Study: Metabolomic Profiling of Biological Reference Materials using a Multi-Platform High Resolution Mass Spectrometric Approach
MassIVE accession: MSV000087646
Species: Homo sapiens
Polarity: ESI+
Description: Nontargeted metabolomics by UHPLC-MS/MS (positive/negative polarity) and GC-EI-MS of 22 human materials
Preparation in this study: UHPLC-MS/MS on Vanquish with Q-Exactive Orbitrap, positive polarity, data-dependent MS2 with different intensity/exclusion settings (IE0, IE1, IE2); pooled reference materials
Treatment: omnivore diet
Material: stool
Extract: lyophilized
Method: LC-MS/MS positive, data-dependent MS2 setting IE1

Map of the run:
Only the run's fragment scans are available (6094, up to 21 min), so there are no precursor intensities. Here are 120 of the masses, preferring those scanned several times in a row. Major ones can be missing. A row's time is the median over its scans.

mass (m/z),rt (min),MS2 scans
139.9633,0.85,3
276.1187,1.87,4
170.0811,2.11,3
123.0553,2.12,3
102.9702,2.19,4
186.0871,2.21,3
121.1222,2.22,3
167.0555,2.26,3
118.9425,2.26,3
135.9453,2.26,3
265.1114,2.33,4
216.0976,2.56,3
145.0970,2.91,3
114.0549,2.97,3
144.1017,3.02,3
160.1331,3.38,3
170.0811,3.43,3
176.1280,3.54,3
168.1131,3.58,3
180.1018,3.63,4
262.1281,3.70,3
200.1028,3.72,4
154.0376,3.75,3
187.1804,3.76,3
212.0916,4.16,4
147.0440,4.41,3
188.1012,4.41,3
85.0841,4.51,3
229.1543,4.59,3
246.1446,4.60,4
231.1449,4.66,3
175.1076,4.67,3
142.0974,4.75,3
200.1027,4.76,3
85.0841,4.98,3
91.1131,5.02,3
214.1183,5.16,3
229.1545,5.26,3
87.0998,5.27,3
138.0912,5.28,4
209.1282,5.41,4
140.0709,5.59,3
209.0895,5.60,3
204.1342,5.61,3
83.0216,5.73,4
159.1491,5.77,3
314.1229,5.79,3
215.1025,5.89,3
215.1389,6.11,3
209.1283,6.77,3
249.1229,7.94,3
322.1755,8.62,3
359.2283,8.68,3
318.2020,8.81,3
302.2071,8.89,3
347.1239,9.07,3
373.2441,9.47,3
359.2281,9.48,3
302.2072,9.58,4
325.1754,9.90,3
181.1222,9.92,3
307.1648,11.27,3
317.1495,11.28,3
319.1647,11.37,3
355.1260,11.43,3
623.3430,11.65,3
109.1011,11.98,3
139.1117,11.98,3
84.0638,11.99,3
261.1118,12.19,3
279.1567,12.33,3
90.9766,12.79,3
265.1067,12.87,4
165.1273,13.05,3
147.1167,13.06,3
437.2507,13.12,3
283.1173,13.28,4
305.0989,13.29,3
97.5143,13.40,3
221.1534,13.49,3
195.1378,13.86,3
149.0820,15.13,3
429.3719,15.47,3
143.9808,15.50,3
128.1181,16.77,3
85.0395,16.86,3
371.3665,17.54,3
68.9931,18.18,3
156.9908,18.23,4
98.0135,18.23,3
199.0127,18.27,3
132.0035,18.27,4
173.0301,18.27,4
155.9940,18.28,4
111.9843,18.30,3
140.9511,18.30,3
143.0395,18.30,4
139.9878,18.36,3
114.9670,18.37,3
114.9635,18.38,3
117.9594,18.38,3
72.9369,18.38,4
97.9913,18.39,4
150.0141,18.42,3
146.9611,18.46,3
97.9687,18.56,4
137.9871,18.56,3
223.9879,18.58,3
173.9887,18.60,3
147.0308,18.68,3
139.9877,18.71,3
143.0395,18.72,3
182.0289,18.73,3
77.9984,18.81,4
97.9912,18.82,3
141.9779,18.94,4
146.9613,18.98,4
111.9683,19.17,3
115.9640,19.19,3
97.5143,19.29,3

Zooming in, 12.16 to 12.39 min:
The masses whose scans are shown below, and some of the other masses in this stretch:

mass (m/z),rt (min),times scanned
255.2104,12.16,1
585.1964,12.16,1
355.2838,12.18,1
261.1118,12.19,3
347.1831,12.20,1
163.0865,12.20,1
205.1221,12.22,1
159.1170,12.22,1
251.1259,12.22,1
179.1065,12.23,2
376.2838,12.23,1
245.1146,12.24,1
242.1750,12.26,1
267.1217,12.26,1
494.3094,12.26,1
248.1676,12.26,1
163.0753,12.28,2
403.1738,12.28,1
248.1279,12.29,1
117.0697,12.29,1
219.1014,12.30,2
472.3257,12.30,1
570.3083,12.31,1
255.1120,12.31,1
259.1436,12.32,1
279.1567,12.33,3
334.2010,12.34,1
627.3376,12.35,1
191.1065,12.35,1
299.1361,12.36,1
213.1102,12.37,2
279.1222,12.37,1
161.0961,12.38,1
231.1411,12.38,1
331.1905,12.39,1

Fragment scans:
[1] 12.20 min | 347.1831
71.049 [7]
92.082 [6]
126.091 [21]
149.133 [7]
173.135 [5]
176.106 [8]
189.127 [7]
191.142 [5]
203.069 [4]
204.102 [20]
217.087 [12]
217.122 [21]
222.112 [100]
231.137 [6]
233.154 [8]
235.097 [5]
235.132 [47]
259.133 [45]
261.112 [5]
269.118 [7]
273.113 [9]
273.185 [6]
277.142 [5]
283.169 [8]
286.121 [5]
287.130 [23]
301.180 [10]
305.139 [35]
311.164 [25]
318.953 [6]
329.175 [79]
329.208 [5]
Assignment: Low-mass fragments fit 149.133 C11H17+, 126.091 C7H12NO+, 71.049 C4H7O+. No confident formula. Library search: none.

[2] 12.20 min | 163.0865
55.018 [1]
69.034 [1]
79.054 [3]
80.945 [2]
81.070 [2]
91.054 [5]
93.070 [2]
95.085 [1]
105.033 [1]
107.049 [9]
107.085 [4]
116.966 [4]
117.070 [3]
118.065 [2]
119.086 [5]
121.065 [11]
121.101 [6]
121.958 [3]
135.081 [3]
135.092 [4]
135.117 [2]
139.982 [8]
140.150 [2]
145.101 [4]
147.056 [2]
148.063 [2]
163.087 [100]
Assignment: Best ion formula, uncertain: C9H11N2O+.
Peak assignments:
55.018 = C3H3O+ (C6H8N2 lost)
69.034 = C4H5O+ (C5H6N2 lost)
79.054 = C6H7+ (C3H4N2O lost)
81.070 = C6H9+ (C3H2N2O lost)
91.054 = C7H7+ (C2H4N2O lost)
93.070 = C7H9+ (C2H2N2O lost)
95.085 = C7H11+ (C2N2O lost)
105.033 = C7H5O+ (C2H6N2 lost)
107.049 = C7H7O+ (C2H4N2 lost)
107.085 = C8H11+ (CN2O lost)
118.065 = C8H8N+ (CH3NO lost)
121.065 = C8H9O+ (CH2N2 lost)
135.092 = C8H11N2+ (CO lost)
147.056 = C8H7N2O+ (CH4 lost)
148.063 = C8H8N2O+•
163.087 = C9H11N2O+ (precursor)

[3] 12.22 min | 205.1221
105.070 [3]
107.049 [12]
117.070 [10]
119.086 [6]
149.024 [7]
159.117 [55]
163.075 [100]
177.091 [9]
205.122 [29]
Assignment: Composition C13H17O2+; not identified further. Likely class: Phenylpropanoic acids.
Peak assignments:
107.049 = C7H7O+ (C6H10O lost)
117.070 = C9H9+ (C4H8O2 lost)
119.086 = C9H11+ (C4H6O2 lost)
159.117 = C12H15+ (CH2O2 lost)
163.075 = C10H11O2+ (C3H6 lost)
177.091 = C11H13O2+ (C2H4 lost)
205.122 = C13H17O2+ (precursor)

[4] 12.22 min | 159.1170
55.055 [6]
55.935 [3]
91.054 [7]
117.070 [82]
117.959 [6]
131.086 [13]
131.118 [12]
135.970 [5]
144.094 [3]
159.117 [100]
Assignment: Composition C12H15+; not identified further. May be an in-source fragment.
Peak assignments:
55.055 = C4H7+ (C8H8 lost)
91.054 = C7H7+ (C5H8 lost)
117.070 = C9H9+ (C3H6 lost)
131.086 = C10H11+ (C2H4 lost)
159.117 = C12H15+ (precursor)

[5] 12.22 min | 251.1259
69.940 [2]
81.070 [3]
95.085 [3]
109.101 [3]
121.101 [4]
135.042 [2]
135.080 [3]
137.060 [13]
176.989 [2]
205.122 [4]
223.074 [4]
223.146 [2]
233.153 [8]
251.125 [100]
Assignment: Low-mass fragments fit 135.080 C9H11O+, 121.101 C9H13+, 109.101 C8H13+, 95.085 C7H11+, 81.070 C6H9+. No confident formula. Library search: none.

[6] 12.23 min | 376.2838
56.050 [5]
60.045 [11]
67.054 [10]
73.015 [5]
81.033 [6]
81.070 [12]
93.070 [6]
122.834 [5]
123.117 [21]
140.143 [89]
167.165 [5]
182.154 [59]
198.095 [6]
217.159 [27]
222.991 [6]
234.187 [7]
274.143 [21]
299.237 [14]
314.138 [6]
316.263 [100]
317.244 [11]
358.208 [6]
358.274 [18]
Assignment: Composition C23H38NO3+; not identified further.
Peak assignments:
56.050 = C3H6N+
60.045 = C2H6NO+
67.054 = C5H7+
81.033 = C5H5O+
81.070 = C6H9+
93.070 = C7H9+
123.117 = C9H15+
140.143 = C9H18N+
182.154 = C11H20NO+ (C12H18O2 lost)
217.159 = C15H21O+ (C8H17NO2 lost)
299.237 = C21H31O+ (C2H7NO2 lost)
316.263 = C21H34NO+ (C2H4O2 lost)
358.274 = C23H36NO2+ (H2O lost)

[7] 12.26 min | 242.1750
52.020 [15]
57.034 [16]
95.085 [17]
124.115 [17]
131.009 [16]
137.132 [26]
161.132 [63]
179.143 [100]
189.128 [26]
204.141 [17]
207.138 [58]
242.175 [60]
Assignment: Ion C13H24NO3+, likely [M+NH4]+ of C13H20O3; structure open.
Peak assignments:
57.034 = C3H5O+ (C10H19NO2 lost)
95.085 = C7H11+ (C6H13NO3 lost)
137.132 = C10H17+ (C3H7NO3 lost)
161.132 = C12H17+
179.143 = C12H19O+ (CH5NO2 lost)
189.128 = C13H17O+ (2 H2O + NH3 lost)
207.138 = C13H19O2+ (H2O + NH3 lost)
242.175 = C13H24NO3+ (precursor)

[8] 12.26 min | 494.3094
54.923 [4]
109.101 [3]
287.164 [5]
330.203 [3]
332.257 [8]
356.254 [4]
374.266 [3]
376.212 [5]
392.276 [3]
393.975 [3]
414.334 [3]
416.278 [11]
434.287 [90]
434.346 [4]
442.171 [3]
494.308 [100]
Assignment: Best ion formula, uncertain: C27H44NO7+. A better scan would help confirm this.

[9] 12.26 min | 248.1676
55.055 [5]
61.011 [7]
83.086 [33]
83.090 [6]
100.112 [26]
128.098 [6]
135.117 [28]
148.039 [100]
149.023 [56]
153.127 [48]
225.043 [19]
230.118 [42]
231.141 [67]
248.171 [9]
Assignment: Best ion formula, uncertain: C12H26NO2S+. Another ion of the same compound would help confirm this.

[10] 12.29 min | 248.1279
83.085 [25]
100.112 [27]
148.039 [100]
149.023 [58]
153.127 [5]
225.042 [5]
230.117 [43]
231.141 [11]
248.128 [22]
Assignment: [M+H]+ of C14H17NO3, probably 2-(cyclohexylcarbamoyl)benzoic acid, O=C(O)c1ccccc1C(=O)NC1CCCCC1. Likely class: Benzene and substituted derivatives.
Peak assignments:
83.085 = C6H11+ from *C1CCCCC1
100.112 = C6H14N+ from *NC1CCCCC1
148.039 = C8H6NO2+ (C6H12O lost)
149.023 = C8H5O3+ from *C(=O)c1ccccc1C(=O)O
230.117 = C14H16NO2+ (H2O lost)
248.128 = C14H18NO3+ (precursor)
Possible structures for C14H17NO3 [M+H]+ (probability):
2-(cyclohexylcarbamoyl)benzoic acid, O=C(O)c1ccccc1C(=O)NC1CCCCC1: 0.75
none of these: 0.25

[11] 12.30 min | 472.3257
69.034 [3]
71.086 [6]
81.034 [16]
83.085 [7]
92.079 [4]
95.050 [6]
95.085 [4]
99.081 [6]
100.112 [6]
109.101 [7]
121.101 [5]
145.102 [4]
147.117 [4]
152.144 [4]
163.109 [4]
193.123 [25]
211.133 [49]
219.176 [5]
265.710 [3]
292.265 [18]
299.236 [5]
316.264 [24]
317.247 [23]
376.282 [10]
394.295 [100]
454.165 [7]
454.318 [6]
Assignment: Best ion formula, uncertain: C25H46NO7+.
Peak assignments:
71.086 = C5H11+
81.034 = C5H5O+
83.085 = C6H11+
95.050 = C6H7O+
99.081 = C6H11O+
100.112 = C6H14N+
109.101 = C8H13+
121.101 = C9H13+
152.144 = C10H18N+
193.123 = C12H17O2+
211.133 = C12H19O3+
394.295 = C23H40NO4+ (C2H6O3 lost)

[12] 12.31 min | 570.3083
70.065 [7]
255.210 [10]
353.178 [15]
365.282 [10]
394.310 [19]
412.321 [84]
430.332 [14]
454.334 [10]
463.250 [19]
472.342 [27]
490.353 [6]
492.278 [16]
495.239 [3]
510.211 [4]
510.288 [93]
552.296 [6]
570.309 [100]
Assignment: Ion C29H48NO8S+, likely [M+H]+ of C29H47NO8S; structure open. Likely class: Steroids and steroid derivatives.
Peak assignments:
70.065 = C4H8N+
255.210 = C19H27+
353.178 = C19H29O4S+
394.310 = C27H40NO+
412.321 = C27H42NO2+ (C2H6O6S lost)
430.332 = C27H44NO3+ (C2H4O5S lost)
454.334 = C26H48NO3S+ (C3O5 lost)
463.250 = C26H39O5S+ (C3H9NO3 lost)
472.342 = C29H46NO4+ (H2O4S lost)
490.353 = C29H48NO5+ (SO3 lost)
492.278 = C27H42NO5S+ (C2H6O3 lost)
510.288 = C27H44NO6S+ (C2H4O2 lost)
570.309 = C29H48NO8S+ (precursor)

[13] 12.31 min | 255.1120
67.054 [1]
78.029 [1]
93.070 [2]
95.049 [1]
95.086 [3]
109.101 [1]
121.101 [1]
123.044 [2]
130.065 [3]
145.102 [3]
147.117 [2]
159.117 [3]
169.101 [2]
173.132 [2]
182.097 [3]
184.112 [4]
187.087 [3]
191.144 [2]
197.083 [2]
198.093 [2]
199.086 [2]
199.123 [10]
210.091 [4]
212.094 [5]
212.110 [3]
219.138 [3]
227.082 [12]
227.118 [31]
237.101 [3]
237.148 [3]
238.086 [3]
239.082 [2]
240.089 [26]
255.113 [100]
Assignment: Ion C15H15N2O2+, likely [M+H]+ of C15H14N2O2; structure open.
Peak assignments:
67.054 = C5H7+ (C10H8N2O2 lost)
93.070 = C7H9+ (C8H6N2O2 lost)
95.049 = C6H7O+ (C9H8N2O lost)
95.086 = C7H11+ (C8H4N2O2 lost)
123.044 = C7H7O2+ (C8H8N2 lost)
130.065 = C9H8N+ (C6H7NO2 lost)
145.102 = C11H13+ (C4H2N2O2 lost)
159.117 = C12H15+ (C3N2O2 lost)
169.101 = C13H13+ (C2H2N2O2 lost)
182.097 = C13H12N+ (C2H3NO2 lost)
184.112 = C13H14N+ (C2HNO2 lost)
187.087 = C11H11N2O+ (C4H4O lost)
199.086 = C12H11N2O+ (C3H4O lost)
199.123 = C13H15N2+ (C2O2 lost)
210.091 = C14H12NO+ (CH3NO lost)
212.094 = C13H12N2O+•
227.082 = C13H11N2O2+ (C2H4 lost)
227.118 = C14H15N2O+ (CO lost)
238.086 = C15H12NO2+ (NH3 lost)
239.082 = C14H11N2O2+ (CH4 lost)
240.089 = C14H12N2O2+•
255.113 = C15H15N2O2+ (precursor)

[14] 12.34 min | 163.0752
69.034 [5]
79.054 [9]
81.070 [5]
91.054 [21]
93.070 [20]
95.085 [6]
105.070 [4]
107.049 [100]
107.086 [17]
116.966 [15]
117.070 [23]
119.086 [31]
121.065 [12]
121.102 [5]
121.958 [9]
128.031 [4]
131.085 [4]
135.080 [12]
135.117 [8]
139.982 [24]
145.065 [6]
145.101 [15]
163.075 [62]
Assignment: Composition C10H11O2+; not identified further.
Peak assignments:
69.034 = C4H5O+ (C6H6O lost)
79.054 = C6H7+ (C4H4O2 lost)
81.070 = C6H9+ (C4H2O2 lost)
91.054 = C7H7+ (C3H4O2 lost)
93.070 = C7H9+ (C3H2O2 lost)
105.070 = C8H9+ (C2H2O2 lost)
107.049 = C7H7O+ (C3H4O lost)
107.086 = C8H11+ (C2O2 lost)
117.070 = C9H9+ (CH2O2 lost)
119.086 = C9H11+ (CO2 lost)
121.065 = C8H9O+ (C2H2O lost)
135.080 = C9H11O+ (CO lost)
145.065 = C10H9O+ (H2O lost)
163.075 = C10H11O2+ (precursor)

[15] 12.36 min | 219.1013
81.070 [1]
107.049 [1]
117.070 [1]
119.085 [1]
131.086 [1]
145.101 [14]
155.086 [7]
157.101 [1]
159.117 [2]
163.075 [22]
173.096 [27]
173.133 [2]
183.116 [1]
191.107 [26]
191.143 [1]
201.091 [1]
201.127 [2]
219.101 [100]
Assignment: Composition C13H15O3+; not identified further. Likely class: Phenylpropanoic acids.
Peak assignments:
117.070 = C9H9+ (C4H6O3 lost)
145.101 = C11H13+ (C2H2O3 lost)
155.086 = C12H11+ (CH2O2 + H2O lost)
163.075 = C10H11O2+ (C3H4O lost)
173.096 = C12H13O+ (CH2O2 lost)
191.107 = C12H15O2+ (CO lost)
201.091 = C13H13O2+ (H2O lost)
219.101 = C13H15O3+ (precursor)

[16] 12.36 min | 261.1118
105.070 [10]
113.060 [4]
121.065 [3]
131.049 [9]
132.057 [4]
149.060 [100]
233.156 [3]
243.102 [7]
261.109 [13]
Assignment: Composition C15H17O4+; not identified further. Likely class: Prenol lipids.
Peak assignments:
105.070 = C8H9+ (C7H8O4 lost)
113.060 = C6H9O2+ (C9H8O2 lost)
131.049 = C9H7O+ (C6H10O3 lost)
149.060 = C9H9O2+ (C6H8O2 lost)
243.102 = C15H15O3+ (H2O lost)
261.109 = C15H17O4+ (precursor)

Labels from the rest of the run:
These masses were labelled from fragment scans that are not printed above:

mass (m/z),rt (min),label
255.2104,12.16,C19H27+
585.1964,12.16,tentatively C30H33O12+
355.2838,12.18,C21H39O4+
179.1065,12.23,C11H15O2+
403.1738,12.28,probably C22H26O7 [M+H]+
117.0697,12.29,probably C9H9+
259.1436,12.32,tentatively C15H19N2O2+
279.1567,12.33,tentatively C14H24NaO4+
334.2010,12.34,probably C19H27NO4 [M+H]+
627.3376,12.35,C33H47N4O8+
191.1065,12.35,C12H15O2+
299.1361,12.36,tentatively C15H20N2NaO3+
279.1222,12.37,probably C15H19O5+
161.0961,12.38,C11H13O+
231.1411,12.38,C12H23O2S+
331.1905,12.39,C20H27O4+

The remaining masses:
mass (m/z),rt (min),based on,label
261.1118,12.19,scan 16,C15H17O4+
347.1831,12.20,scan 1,not assigned
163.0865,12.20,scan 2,tentatively C9H11N2O+
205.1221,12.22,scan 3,C13H17O2+
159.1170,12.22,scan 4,C12H15+
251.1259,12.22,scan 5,not assigned
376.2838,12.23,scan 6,C23H38NO3+
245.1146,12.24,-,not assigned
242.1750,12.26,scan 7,probably C13H20O3 [M+NH4]+
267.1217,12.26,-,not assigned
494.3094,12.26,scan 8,tentatively C27H44NO7+
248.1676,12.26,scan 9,tentatively C12H26NO2S+
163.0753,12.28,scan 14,C10H11O2+
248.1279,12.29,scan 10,"likely 2-(cyclohexylcarbamoyl)benzoic acid, C14H17NO3 [M+H]+"
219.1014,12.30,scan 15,C13H15O3+
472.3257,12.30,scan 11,tentatively C25H46NO7+
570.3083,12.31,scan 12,probably C29H47NO8S [M+H]+
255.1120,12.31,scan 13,probably C15H14N2O2 [M+H]+
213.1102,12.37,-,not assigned